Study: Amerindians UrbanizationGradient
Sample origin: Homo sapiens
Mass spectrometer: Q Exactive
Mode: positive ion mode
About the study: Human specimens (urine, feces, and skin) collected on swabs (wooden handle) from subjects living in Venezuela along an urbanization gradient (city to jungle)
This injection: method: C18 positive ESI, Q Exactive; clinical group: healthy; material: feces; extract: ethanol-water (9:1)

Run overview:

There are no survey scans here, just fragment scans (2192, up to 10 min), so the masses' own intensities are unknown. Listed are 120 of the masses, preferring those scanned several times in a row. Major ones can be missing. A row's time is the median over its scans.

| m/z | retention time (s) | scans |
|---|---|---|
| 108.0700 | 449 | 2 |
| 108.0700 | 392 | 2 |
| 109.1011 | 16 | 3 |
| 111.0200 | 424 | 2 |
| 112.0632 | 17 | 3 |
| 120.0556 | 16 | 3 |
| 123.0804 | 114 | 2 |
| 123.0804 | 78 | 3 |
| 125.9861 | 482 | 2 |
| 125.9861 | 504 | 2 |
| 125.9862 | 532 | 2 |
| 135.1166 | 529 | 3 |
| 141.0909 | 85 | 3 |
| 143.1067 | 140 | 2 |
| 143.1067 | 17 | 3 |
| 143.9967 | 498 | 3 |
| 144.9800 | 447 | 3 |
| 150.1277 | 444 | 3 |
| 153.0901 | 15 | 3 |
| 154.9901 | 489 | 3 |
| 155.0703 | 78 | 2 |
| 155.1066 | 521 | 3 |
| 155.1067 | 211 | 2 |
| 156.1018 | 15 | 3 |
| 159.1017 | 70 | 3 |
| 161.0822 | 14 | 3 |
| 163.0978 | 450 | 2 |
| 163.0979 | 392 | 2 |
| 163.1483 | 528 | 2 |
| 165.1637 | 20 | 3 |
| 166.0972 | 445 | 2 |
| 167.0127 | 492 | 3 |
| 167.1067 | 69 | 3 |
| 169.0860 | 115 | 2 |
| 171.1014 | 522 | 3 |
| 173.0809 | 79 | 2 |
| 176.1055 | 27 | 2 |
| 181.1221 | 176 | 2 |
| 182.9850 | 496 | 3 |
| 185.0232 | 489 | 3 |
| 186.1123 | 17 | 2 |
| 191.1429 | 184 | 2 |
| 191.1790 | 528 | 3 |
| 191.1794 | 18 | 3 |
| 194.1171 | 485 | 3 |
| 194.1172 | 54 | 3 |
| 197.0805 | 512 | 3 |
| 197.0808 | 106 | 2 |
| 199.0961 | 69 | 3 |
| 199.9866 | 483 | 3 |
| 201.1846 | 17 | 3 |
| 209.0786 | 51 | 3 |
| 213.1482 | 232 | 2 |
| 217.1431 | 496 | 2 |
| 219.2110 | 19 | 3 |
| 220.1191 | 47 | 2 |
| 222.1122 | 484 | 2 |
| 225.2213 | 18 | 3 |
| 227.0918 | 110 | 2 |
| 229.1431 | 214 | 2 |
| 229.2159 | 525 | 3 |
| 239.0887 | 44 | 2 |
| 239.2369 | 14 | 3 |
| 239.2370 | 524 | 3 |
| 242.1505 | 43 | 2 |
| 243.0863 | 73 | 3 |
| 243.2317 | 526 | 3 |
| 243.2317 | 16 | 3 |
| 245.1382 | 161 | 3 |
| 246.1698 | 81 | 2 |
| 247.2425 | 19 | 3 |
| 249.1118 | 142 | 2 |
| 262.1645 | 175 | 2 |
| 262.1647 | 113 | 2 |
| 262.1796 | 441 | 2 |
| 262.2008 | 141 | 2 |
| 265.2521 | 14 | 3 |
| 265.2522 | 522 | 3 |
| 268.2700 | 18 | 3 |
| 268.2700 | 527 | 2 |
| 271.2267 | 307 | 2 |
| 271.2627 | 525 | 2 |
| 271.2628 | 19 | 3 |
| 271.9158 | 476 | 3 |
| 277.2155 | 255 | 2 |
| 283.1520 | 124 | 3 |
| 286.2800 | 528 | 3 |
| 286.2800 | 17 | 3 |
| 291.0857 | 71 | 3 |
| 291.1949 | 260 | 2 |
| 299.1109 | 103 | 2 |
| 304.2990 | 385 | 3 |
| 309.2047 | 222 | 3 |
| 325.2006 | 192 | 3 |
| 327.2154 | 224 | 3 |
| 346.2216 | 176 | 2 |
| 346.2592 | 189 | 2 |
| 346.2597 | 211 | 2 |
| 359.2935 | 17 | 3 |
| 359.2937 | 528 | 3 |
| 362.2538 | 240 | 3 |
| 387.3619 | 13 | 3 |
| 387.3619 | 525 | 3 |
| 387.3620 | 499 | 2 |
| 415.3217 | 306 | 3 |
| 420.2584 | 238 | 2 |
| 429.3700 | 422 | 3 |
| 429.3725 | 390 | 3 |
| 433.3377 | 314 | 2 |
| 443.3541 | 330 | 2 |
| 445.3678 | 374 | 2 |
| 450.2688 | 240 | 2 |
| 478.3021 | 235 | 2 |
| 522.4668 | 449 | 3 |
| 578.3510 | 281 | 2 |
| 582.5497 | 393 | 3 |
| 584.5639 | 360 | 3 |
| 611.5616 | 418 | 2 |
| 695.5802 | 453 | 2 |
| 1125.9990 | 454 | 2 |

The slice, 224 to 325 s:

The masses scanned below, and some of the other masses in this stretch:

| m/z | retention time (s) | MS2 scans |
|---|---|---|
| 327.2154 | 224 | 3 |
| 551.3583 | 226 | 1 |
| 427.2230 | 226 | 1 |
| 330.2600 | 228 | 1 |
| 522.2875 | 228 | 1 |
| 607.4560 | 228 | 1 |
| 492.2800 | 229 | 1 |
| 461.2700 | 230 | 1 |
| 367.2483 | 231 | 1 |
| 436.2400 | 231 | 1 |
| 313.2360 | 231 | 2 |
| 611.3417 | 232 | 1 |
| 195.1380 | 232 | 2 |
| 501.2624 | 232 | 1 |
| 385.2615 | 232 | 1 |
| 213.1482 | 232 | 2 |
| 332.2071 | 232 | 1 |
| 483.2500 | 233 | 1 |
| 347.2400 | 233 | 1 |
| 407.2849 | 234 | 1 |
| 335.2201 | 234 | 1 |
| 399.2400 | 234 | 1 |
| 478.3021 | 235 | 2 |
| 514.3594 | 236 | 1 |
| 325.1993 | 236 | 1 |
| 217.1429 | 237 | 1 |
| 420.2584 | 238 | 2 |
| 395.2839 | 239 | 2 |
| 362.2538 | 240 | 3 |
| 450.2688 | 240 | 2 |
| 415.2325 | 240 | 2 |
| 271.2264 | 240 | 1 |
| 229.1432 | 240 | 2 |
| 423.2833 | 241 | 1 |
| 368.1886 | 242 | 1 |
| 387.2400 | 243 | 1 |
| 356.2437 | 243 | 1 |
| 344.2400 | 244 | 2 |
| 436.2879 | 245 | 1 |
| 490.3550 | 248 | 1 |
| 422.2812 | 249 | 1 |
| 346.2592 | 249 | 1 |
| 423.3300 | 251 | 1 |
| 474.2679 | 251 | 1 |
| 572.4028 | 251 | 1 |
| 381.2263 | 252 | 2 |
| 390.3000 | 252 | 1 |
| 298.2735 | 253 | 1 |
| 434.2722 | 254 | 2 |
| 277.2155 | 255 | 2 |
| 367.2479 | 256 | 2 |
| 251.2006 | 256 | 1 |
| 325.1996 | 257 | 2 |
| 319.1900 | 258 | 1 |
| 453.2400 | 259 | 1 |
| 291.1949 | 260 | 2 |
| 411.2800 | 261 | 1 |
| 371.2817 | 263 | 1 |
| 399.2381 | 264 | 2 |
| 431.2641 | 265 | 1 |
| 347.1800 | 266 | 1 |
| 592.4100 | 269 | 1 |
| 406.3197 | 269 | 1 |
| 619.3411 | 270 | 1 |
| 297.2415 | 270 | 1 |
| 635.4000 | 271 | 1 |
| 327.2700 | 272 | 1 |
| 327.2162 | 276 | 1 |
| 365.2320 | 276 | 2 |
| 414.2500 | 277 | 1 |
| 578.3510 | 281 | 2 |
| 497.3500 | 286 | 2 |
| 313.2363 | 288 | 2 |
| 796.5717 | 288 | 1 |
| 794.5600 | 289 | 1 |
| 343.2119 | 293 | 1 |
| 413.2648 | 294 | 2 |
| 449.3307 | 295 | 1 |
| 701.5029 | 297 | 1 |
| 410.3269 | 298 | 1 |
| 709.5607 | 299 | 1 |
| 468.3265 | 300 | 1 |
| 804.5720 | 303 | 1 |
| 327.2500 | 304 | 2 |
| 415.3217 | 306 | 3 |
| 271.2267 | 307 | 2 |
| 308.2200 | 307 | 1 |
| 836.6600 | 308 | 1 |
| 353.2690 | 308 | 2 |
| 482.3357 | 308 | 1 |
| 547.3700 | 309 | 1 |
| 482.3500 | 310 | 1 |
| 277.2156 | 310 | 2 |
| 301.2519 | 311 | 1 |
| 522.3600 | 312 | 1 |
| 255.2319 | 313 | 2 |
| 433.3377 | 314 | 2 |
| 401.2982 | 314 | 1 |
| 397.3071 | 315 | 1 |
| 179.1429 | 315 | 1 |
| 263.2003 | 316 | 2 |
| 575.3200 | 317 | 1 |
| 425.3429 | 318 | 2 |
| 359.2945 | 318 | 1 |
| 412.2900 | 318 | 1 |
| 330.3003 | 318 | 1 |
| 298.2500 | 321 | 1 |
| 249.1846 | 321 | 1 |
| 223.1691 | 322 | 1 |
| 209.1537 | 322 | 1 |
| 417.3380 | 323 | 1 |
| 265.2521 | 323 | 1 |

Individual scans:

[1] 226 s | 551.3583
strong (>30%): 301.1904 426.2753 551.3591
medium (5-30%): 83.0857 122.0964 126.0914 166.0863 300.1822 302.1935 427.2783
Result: Best ion formula, uncertain: C32H47N4O4+.
Peaks: 83.0857: C6H11+; 122.0964: C8H12N+; 126.0914: C7H12NO+; 166.0863: C9H12NO2+; 301.1904: C18H25N2O2+; 426.2753: C25H36N3O3+; 551.3591: C32H47N4O4+ (precursor)

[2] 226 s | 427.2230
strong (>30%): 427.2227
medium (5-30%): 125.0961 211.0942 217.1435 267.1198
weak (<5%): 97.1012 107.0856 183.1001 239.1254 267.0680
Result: Fragments with one fitting formula: 107.0856 C8H11+, 97.1012 C7H13+.

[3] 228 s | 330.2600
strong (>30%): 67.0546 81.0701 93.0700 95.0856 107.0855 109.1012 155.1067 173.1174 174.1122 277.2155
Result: Fragments with one fitting formula: 109.1012 C8H13+, 107.0855 C8H11+, 95.0856 C7H11+, 93.0700 C7H9+, 81.0701 C6H9+, 67.0546 C5H7+.

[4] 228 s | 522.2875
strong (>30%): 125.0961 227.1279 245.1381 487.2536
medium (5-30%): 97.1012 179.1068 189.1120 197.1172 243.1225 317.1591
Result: Best ion formula, uncertain: C24H44NO11+.
Peaks: 97.1012: C7H13+; 179.1068: C11H15O2+; 189.1120: C9H17O4+; 197.1172: C11H17O3+; 227.1279: C12H19O4+; 243.1225: C12H19O5+; 245.1381: C12H21O5+; 317.1591: C15H25O7+; 487.2536: C24H39O10+

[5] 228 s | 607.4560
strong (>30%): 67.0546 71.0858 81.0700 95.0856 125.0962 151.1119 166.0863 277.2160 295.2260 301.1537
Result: Best ion formula, uncertain: C36H63O7+.
Peaks: 67.0546: C5H7+; 71.0858: C5H11+; 81.0700: C6H9+; 95.0856: C7H11+; 151.1119: C10H15O+; 277.2160: C18H29O2+; 295.2260: C18H31O3+

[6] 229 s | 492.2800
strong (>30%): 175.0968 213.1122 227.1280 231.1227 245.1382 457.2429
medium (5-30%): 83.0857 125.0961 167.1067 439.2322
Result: Best ion formula, uncertain: C23H42NO10+.
Peaks: 83.0857: C6H11+; 167.1067: C10H15O2+; 175.0968: C8H15O4+; 213.1122: C11H17O4+; 227.1280: C12H19O4+; 231.1227: C11H19O5+; 245.1382: C12H21O5+; 439.2322: C23H35O8+; 457.2429: C23H37O9+

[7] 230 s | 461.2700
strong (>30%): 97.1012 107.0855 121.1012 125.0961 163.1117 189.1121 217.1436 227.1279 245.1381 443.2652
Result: Best ion formula, uncertain: C23H41O9+.
Peaks: 97.1012: C7H13+; 107.0855: C8H11+; 163.1117: C11H15O+; 189.1121: C9H17O4+; 217.1436: C11H21O4+; 227.1279: C12H19O4+; 245.1381: C12H21O5+; 443.2652: C23H39O8+

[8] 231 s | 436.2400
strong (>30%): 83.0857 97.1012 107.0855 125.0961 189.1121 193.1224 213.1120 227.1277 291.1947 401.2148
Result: Fragments with one fitting formula: 107.0855 C8H11+, 97.1012 C7H13+, 83.0857 C6H11+.

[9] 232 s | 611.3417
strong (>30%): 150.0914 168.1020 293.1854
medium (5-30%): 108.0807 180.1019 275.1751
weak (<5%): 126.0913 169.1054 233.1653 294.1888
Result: Best ion formula, uncertain: C33H47N4O7+. Class: Tetrapyrroles and derivatives.
Peaks: 108.0807: C7H10N+; 126.0913: C7H12NO+; 150.0914: C9H12NO+; 168.1020: C9H14NO2+; 180.1019: C10H14NO2+; 275.1751: C16H23N2O2+; 293.1854: C16H25N2O3+

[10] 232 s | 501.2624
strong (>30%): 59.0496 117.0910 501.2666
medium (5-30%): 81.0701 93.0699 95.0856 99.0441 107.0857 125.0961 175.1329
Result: Best ion formula, uncertain: C32H37O5+.
Peaks: 59.0496: C3H7O+; 81.0701: C6H9+; 93.0699: C7H9+; 95.0856: C7H11+; 99.0441: C5H7O2+; 107.0857: C8H11+; 117.0910: C6H13O2+; 175.1329: C9H19O3+; 501.2666: C32H37O5+ (precursor)

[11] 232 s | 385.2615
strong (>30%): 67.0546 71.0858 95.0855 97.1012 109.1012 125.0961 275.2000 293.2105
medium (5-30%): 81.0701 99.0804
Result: Fragments with one fitting formula: 109.1012 C8H13+, 97.1012 C7H13+, 95.0855 C7H11+, 81.0701 C6H9+, 71.0858 C5H11+, 67.0546 C5H7+. Candidate ion formulas, none certain: C20H38N2O3P+ 0.16.

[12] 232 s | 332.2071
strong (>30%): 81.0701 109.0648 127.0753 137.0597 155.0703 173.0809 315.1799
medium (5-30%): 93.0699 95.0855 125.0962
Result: Likely formula C16H26O6 ([M+NH4]+, ion C16H30NO6+). This scan alone may not settle the call.
Peaks: 81.0701: C6H9+; 93.0699: C7H9+; 95.0855: C7H11+; 109.0648: C7H9O+; 127.0753: C7H11O2+; 137.0597: C8H9O2+; 155.0703: C8H11O3+; 173.0809: C8H13O4+; 315.1799: C16H27O6+

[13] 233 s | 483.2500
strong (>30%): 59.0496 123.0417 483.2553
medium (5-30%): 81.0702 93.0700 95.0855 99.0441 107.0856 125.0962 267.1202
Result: Fragments with one fitting formula: 107.0856 C8H11+, 95.0855 C7H11+, 93.0700 C7H9+, 81.0702 C6H9+, 59.0496 C3H7O+.

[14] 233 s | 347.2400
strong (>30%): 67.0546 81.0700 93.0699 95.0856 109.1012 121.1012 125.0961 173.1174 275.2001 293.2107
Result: Likely formula C18H34O6 ([M+H]+, ion C18H35O6+). This scan alone may not settle the call.
Peaks: 67.0546: C5H7+; 81.0700: C6H9+; 93.0699: C7H9+; 95.0856: C7H11+; 109.1012: C8H13+; 173.1174: C9H17O3+; 275.2001: C18H27O2+; 293.2107: C18H29O3+

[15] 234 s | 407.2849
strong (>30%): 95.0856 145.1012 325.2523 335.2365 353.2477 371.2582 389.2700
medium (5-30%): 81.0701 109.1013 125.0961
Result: Fragments with one fitting formula: 145.1012 C11H13+, 109.1013 C8H13+, 95.0856 C7H11+, 81.0701 C6H9+.

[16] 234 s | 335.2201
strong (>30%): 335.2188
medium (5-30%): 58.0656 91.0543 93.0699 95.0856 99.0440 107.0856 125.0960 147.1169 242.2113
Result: Fragments with one fitting formula: 147.1169 C11H15+, 107.0856 C8H11+, 95.0856 C7H11+, 93.0699 C7H9+, 91.0543 C7H7+, 58.0656 C3H8N+. Possible markers: 91.0543 (benzyl or tropylium).

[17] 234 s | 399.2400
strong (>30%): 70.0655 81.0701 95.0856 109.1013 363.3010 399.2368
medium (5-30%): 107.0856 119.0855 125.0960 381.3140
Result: Fragments with one fitting formula: 119.0855 C9H11+, 109.1013 C8H13+, 107.0856 C8H11+, 95.0856 C7H11+, 81.0701 C6H9+, 70.0655 C4H8N+. Possible markers: 70.0655 (proline immonium).

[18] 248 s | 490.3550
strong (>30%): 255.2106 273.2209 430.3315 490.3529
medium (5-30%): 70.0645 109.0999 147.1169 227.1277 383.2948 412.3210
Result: Likely formula C29H47NO5 ([M+H]+, ion C29H48NO5+). Class: Steroids and steroid derivatives.
Ranked candidates for C29H47NO5 [M+H]+: 15% CC(=O)OC1CC(CO)CNC12OC1CC3C4CCC5CC(O)CCC5(C)C4CCC3(C)C1C2C (in silico); 3% CC(=O)OC1CCC2(C)C(CCC3C2CCC2(C)C3CC3OC4(NCC(CO)CC4O)C(C)C32)C1 (in silico); 82% something else
Peaks: 70.0645: C4H8N+; 147.1169: C11H15+; 227.1277: C12H19O4+; 255.2106: C19H27+; 273.2209: C19H29O+; 383.2948: C26H39O2+; 412.3210: C27H42NO2+; 430.3315: C27H44NO3+; 490.3529: C29H48NO5+ (precursor)

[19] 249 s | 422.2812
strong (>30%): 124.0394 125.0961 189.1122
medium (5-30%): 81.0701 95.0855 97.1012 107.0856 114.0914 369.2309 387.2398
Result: Fragments with one fitting formula: 107.0856 C8H11+, 97.1012 C7H13+, 95.0855 C7H11+, 81.0701 C6H9+.

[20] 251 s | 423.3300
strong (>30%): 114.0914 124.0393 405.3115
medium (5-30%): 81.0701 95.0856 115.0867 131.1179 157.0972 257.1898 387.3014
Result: Fragments with one fitting formula: 115.0867 C5H11N2O+, 95.0856 C7H11+, 81.0701 C6H9+.

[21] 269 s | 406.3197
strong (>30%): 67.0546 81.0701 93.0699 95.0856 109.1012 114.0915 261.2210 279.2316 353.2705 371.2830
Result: Mass differences fit H2O + NH3 to 371.2830. Fragments with one fitting formula: 109.1012 C8H13+, 95.0856 C7H11+, 93.0699 C7H9+, 81.0701 C6H9+, 67.0546 C5H7+.

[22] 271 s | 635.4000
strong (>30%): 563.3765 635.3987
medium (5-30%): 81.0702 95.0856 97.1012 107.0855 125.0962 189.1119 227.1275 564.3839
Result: Best ion formula, uncertain: C30H60NaO12+. This ion alone may not settle the call.
Peaks: 81.0702: C6H9+; 95.0856: C7H11+; 97.1012: C7H13+; 107.0855: C8H11+; 189.1119: C9H17O4+; 227.1275: C12H19O4+; 635.3987: C30H60NaO12+ (precursor)

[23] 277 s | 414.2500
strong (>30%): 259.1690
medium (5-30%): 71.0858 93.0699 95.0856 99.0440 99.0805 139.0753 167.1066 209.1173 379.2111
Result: Best ion formula, uncertain: C21H36NO7+. This scan alone may not settle the call. Some main peaks are unassigned, so the spectrum may be mixed.

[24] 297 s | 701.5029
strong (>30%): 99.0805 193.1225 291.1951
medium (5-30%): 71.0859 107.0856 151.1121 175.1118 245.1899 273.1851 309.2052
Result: Fragments with one fitting formula: 151.1121 C10H15O+, 107.0856 C8H11+, 71.0859 C5H11+.

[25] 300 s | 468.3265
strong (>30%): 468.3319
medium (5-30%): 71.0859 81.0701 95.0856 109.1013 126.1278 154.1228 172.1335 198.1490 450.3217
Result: Fragments with one fitting formula: 126.1278 C8H16N+, 109.1013 C8H13+, 95.0856 C7H11+, 81.0701 C6H9+, 71.0859 C5H11+.

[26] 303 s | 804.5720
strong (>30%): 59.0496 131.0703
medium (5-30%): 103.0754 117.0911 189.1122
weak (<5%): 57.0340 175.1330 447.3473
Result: Best ion formula, uncertain: C39H82NO15+.
Ranked candidates for C39H78O15 [M+NH4]+: 11% CC(O)COC(C)COC(C)COC(C)COC(C)COC(C)COC(C)COC(C)COC(C)COC(C)COC(C)COC(C)COC(C)C(=O)O (in silico); 6% CC(O)COC(C)COC(C)COC(C)COC(C)COC(C)COC(C)COC(C)COC(C)COC(C)COC(C)COC(C)COCCC(=O)O; 83% something else
Peaks: 59.0496: C3H7O+; 103.0754: C5H11O2+; 117.0911: C6H13O2+; 131.0703: C6H11O3+; 175.1330: C9H19O3+; 189.1122: C9H17O4+

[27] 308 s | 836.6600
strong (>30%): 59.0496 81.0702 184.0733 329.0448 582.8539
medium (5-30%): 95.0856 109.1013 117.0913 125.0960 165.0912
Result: Fragments with one fitting formula: 109.1013 C8H13+, 95.0856 C7H11+, 81.0702 C6H9+, 59.0496 C3H7O+.

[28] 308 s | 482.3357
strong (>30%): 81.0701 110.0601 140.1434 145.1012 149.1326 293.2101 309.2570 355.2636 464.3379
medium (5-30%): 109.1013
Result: Fragments with one fitting formula: 149.1326 C11H17+, 145.1012 C11H13+, 140.1434 C9H18N+, 109.1013 C8H13+, 81.0701 C6H9+.

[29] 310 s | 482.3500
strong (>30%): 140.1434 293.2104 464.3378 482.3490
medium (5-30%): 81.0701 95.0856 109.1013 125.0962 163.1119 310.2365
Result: Candidate ion formulas, none certain: C27H48NO6+ 0.71. Top candidate: [M+H]+ of C27H47NO6. Under C27H48NO6+: fragment formulas: 464.3378 C27H46NO5+, 310.2365 C18H32NO3+, 293.2104 C18H29O3+, 163.1119 C11H15O+, 140.1434 C9H18N+, 109.1013 C8H13+, 95.0856 C7H11+, 81.0701 C6H9+.

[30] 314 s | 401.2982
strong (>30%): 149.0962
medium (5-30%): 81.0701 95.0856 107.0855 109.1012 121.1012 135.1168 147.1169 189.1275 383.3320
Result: Likely formula C21H40N2O5 ([M+H]+, ion C21H41N2O5+). This scan alone may not settle the call.
Ranked candidates for C21H40N2O5 [M+H]+: 16% CCCCCCCCCCCCCC(O)CC(=O)NCC(=O)NC(C)C(=O)O (in silico); 84% something else
Peaks: 81.0701: C6H9+; 95.0856: C7H11+; 107.0855: C8H11+; 109.1012: C8H13+; 147.1169: C11H15+; 149.0962: C10H13O+; 189.1275: C13H17O+

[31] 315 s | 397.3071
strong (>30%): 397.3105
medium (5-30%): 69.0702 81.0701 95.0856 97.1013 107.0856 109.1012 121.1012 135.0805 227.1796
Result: Best ion formula, uncertain: C27H41O2+. This scan alone may not settle the call.
Peaks: 69.0702: C5H9+; 81.0701: C6H9+; 95.0856: C7H11+; 97.1013: C7H13+; 107.0856: C8H11+; 109.1012: C8H13+; 135.0805: C9H11O+; 227.1796: C17H23+; 397.3105: C27H41O2+ (precursor)

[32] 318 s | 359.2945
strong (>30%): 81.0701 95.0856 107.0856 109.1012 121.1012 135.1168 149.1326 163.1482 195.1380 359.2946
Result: The ion is C24H39O2+. Class: Steroids and steroid derivatives.
Peaks: 81.0701: C6H9+; 95.0856: C7H11+; 107.0856: C8H11+; 109.1012: C8H13+; 149.1326: C11H17+; 163.1482: C12H19+; 195.1380: C12H19O2+; 359.2946: C24H39O2+ (precursor)

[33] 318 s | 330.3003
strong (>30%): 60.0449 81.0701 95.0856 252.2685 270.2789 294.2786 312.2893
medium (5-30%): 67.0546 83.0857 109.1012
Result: Likely formula C19H39NO3 ([M+H]+, ion C19H40NO3+). Class: Sphingolipids.
Peaks: 60.0449: C2H6NO+; 67.0546: C5H7+; 81.0701: C6H9+; 83.0857: C6H11+; 95.0856: C7H11+; 109.1012: C8H13+; 252.2685: C17H34N+; 270.2789: C17H36NO+; 294.2786: C19H36NO+; 312.2893: C19H38NO2+

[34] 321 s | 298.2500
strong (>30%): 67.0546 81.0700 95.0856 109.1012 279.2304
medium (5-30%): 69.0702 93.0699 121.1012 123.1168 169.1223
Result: Fragments with one fitting formula: 123.1168 C9H15+, 109.1012 C8H13+, 95.0856 C7H11+, 93.0699 C7H9+, 81.0700 C6H9+, 69.0702 C5H9+, 67.0546 C5H7+.

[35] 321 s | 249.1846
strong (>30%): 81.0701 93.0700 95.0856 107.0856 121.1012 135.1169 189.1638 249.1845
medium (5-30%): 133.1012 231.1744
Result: The ion is C16H25O2+.
Peaks: 81.0701: C6H9+; 93.0700: C7H9+; 95.0856: C7H11+; 107.0856: C8H11+; 189.1638: C14H21+; 231.1744: C16H23O+; 249.1845: C16H25O2+ (precursor)

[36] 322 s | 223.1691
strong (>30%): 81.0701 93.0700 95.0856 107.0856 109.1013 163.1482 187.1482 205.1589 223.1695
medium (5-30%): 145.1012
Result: The ion is C14H23O2+.
Peaks: 81.0701: C6H9+; 93.0700: C7H9+; 95.0856: C7H11+; 107.0856: C8H11+; 109.1013: C8H13+; 145.1012: C11H13+; 163.1482: C12H19+; 187.1482: C14H19+; 205.1589: C14H21O+; 223.1695: C14H23O2+ (precursor)

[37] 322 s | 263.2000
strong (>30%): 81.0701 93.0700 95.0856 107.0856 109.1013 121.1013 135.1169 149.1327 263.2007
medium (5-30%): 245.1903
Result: The ion is C17H27O2+.
Peaks: 81.0701: C6H9+; 93.0700: C7H9+; 95.0856: C7H11+; 107.0856: C8H11+; 109.1013: C8H13+; 149.1327: C11H17+; 245.1903: C17H25O+; 263.2007: C17H27O2+ (precursor)

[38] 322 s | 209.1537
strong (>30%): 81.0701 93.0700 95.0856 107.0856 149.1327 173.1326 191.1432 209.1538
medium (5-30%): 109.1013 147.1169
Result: The ion is C13H21O2+.
Peaks: 81.0701: C6H9+; 93.0700: C7H9+; 95.0856: C7H11+; 107.0856: C8H11+; 109.1013: C8H13+; 147.1169: C11H15+; 149.1327: C11H17+; 173.1326: C13H17+; 191.1432: C13H19O+; 209.1538: C13H21O2+ (precursor)

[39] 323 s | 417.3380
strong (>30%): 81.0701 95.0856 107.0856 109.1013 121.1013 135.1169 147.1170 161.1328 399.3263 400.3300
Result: The ion is C27H45O3+. Class: Steroids and steroid derivatives.
Ranked candidates: 15% 3beta,7beta-Dihydroxy-5beta-cholestan-26-oic acid, CC(CCCC(C)C1CCC2C3C(O)CC4CC(O)CCC4(C)C3CCC12C)C(=O)O as [M+H-H2O]+; 5% 3beta,12alpha-Dihydroxy-5beta-cholestan-26-oic acid, CC(CCCC(C)C1CCC2C3CCC4CC(O)CCC4(C)C3CC(O)C12C)C(=O)O as [M+H-H2O]+; 4% 3-hydroxy-5-cholestenoic acid, CC(CCCC(C)C1CCC2C3CC=C4CC(O)CCC4(C)C3CCC12C)C(=O)O as [M+H]+; 76% something else
Peaks: 81.0701: C6H9+; 95.0856: C7H11+; 107.0856: C8H11+; 109.1013: C8H13+; 147.1170: C11H15+; 161.1328: C12H17+; 399.3263: C27H43O2+

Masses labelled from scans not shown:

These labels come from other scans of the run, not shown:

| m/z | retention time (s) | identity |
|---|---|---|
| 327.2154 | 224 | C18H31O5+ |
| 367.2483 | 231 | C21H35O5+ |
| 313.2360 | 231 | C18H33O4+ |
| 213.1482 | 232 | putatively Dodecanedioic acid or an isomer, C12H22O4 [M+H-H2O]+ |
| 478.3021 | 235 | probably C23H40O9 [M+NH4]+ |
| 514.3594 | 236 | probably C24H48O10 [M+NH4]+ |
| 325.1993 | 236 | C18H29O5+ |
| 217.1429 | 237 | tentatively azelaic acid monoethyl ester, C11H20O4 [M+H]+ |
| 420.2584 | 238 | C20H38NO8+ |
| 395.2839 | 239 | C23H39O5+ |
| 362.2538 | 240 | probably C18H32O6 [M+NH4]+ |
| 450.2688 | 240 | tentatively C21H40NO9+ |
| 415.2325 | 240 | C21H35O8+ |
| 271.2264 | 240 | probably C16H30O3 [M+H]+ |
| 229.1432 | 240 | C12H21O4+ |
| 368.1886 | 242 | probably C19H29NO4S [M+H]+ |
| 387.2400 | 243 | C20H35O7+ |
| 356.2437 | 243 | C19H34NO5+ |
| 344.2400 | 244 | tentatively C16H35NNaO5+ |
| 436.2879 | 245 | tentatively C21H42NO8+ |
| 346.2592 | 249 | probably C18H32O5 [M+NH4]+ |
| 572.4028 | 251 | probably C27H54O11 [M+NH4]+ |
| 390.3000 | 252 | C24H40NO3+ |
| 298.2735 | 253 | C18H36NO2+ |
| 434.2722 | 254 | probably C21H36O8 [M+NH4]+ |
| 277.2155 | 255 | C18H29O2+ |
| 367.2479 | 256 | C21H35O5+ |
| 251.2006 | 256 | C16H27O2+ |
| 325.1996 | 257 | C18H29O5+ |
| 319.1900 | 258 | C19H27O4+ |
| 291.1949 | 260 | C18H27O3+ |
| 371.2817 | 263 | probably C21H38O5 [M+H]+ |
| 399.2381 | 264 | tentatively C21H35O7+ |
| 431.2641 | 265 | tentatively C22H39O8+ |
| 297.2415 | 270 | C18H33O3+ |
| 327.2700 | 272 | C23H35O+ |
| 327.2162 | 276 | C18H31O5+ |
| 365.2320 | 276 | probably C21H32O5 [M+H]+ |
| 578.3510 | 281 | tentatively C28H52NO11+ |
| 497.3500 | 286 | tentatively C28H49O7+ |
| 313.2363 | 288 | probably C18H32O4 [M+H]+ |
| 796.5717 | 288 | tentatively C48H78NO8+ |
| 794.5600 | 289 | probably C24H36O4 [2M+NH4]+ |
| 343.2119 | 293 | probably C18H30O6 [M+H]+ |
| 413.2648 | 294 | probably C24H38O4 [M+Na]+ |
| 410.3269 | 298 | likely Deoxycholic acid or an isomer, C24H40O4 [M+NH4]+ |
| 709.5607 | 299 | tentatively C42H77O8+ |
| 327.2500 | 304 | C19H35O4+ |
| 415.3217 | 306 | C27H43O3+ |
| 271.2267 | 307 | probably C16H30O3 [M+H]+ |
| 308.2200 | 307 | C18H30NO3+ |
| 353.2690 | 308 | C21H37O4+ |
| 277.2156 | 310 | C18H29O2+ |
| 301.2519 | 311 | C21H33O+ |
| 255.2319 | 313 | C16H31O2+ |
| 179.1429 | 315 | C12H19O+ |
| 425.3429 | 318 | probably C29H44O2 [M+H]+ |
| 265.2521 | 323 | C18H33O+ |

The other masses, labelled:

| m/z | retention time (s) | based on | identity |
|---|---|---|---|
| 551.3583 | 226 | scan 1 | tentatively C32H47N4O4+ |
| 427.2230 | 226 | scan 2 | no label |
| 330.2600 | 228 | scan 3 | no label |
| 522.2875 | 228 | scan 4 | tentatively C24H44NO11+ |
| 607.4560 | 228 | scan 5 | tentatively C36H63O7+ |
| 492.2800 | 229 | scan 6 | tentatively C23H42NO10+ |
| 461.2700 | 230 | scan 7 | tentatively C23H41O9+ |
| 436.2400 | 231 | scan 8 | no label |
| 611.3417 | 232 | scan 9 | tentatively C33H47N4O7+ |
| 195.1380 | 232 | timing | probably [M+H-2H2O]+ of the molecule that gives 213.1482 (putatively Dodecanedioic acid or an isomer) |
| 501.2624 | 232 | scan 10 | tentatively C32H37O5+ |
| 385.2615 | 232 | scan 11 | no label |
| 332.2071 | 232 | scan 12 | probably C16H26O6 [M+NH4]+ |
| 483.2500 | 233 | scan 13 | no label |
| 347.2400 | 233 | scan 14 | probably C18H34O6 [M+H]+ |
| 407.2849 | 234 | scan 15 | no label |
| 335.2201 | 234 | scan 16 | no label |
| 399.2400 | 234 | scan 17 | no label |
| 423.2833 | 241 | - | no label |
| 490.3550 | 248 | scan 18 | probably C29H47NO5 [M+H]+ |
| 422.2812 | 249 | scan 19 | no label |
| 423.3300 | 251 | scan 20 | no label |
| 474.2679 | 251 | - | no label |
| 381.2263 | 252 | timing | probably [M+H-2H2O]+ of the molecule that gives 434.2722 (C21H36O8) |
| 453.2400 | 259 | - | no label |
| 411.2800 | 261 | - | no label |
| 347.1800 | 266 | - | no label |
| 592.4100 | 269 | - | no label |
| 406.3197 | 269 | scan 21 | no label |
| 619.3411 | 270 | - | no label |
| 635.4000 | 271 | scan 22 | tentatively C30H60NaO12+ |
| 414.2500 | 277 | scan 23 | tentatively C21H36NO7+ (the spectrum may be mixed) |
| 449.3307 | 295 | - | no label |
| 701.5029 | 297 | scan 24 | no label |
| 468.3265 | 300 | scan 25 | no label |
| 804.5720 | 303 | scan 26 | tentatively C39H82NO15+ |
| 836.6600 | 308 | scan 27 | no label |
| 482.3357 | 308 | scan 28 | no label |
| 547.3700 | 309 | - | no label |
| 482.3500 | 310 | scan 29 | no label |
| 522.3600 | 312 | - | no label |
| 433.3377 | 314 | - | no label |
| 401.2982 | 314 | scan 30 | probably C21H40N2O5 [M+H]+ |
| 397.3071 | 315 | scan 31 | tentatively C27H41O2+ |
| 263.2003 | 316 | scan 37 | C17H27O2+ |
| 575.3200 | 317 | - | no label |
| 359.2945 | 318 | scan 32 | C24H39O2+ |
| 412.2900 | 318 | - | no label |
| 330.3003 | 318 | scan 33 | probably C19H39NO3 [M+H]+ |
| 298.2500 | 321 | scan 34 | no label |
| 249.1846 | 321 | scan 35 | C16H25O2+ |
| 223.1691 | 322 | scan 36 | C14H23O2+ |
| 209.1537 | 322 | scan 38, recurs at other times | C13H21O2+ (perhaps background, or a peak's tail) |
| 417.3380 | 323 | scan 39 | C27H45O3+ |

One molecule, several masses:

- At 232 s, 2 masses probably come from one molecule, putatively Dodecanedioic acid or an isomer (C12H22O4): 213.1482 [M+H-H2O]+ and 195.1380 [M+H-2H2O]+.
- At 254 s, 2 masses probably come from one molecule, C21H36O8: 434.2722 [M+NH4]+ and 381.2263 [M+H-2H2O]+.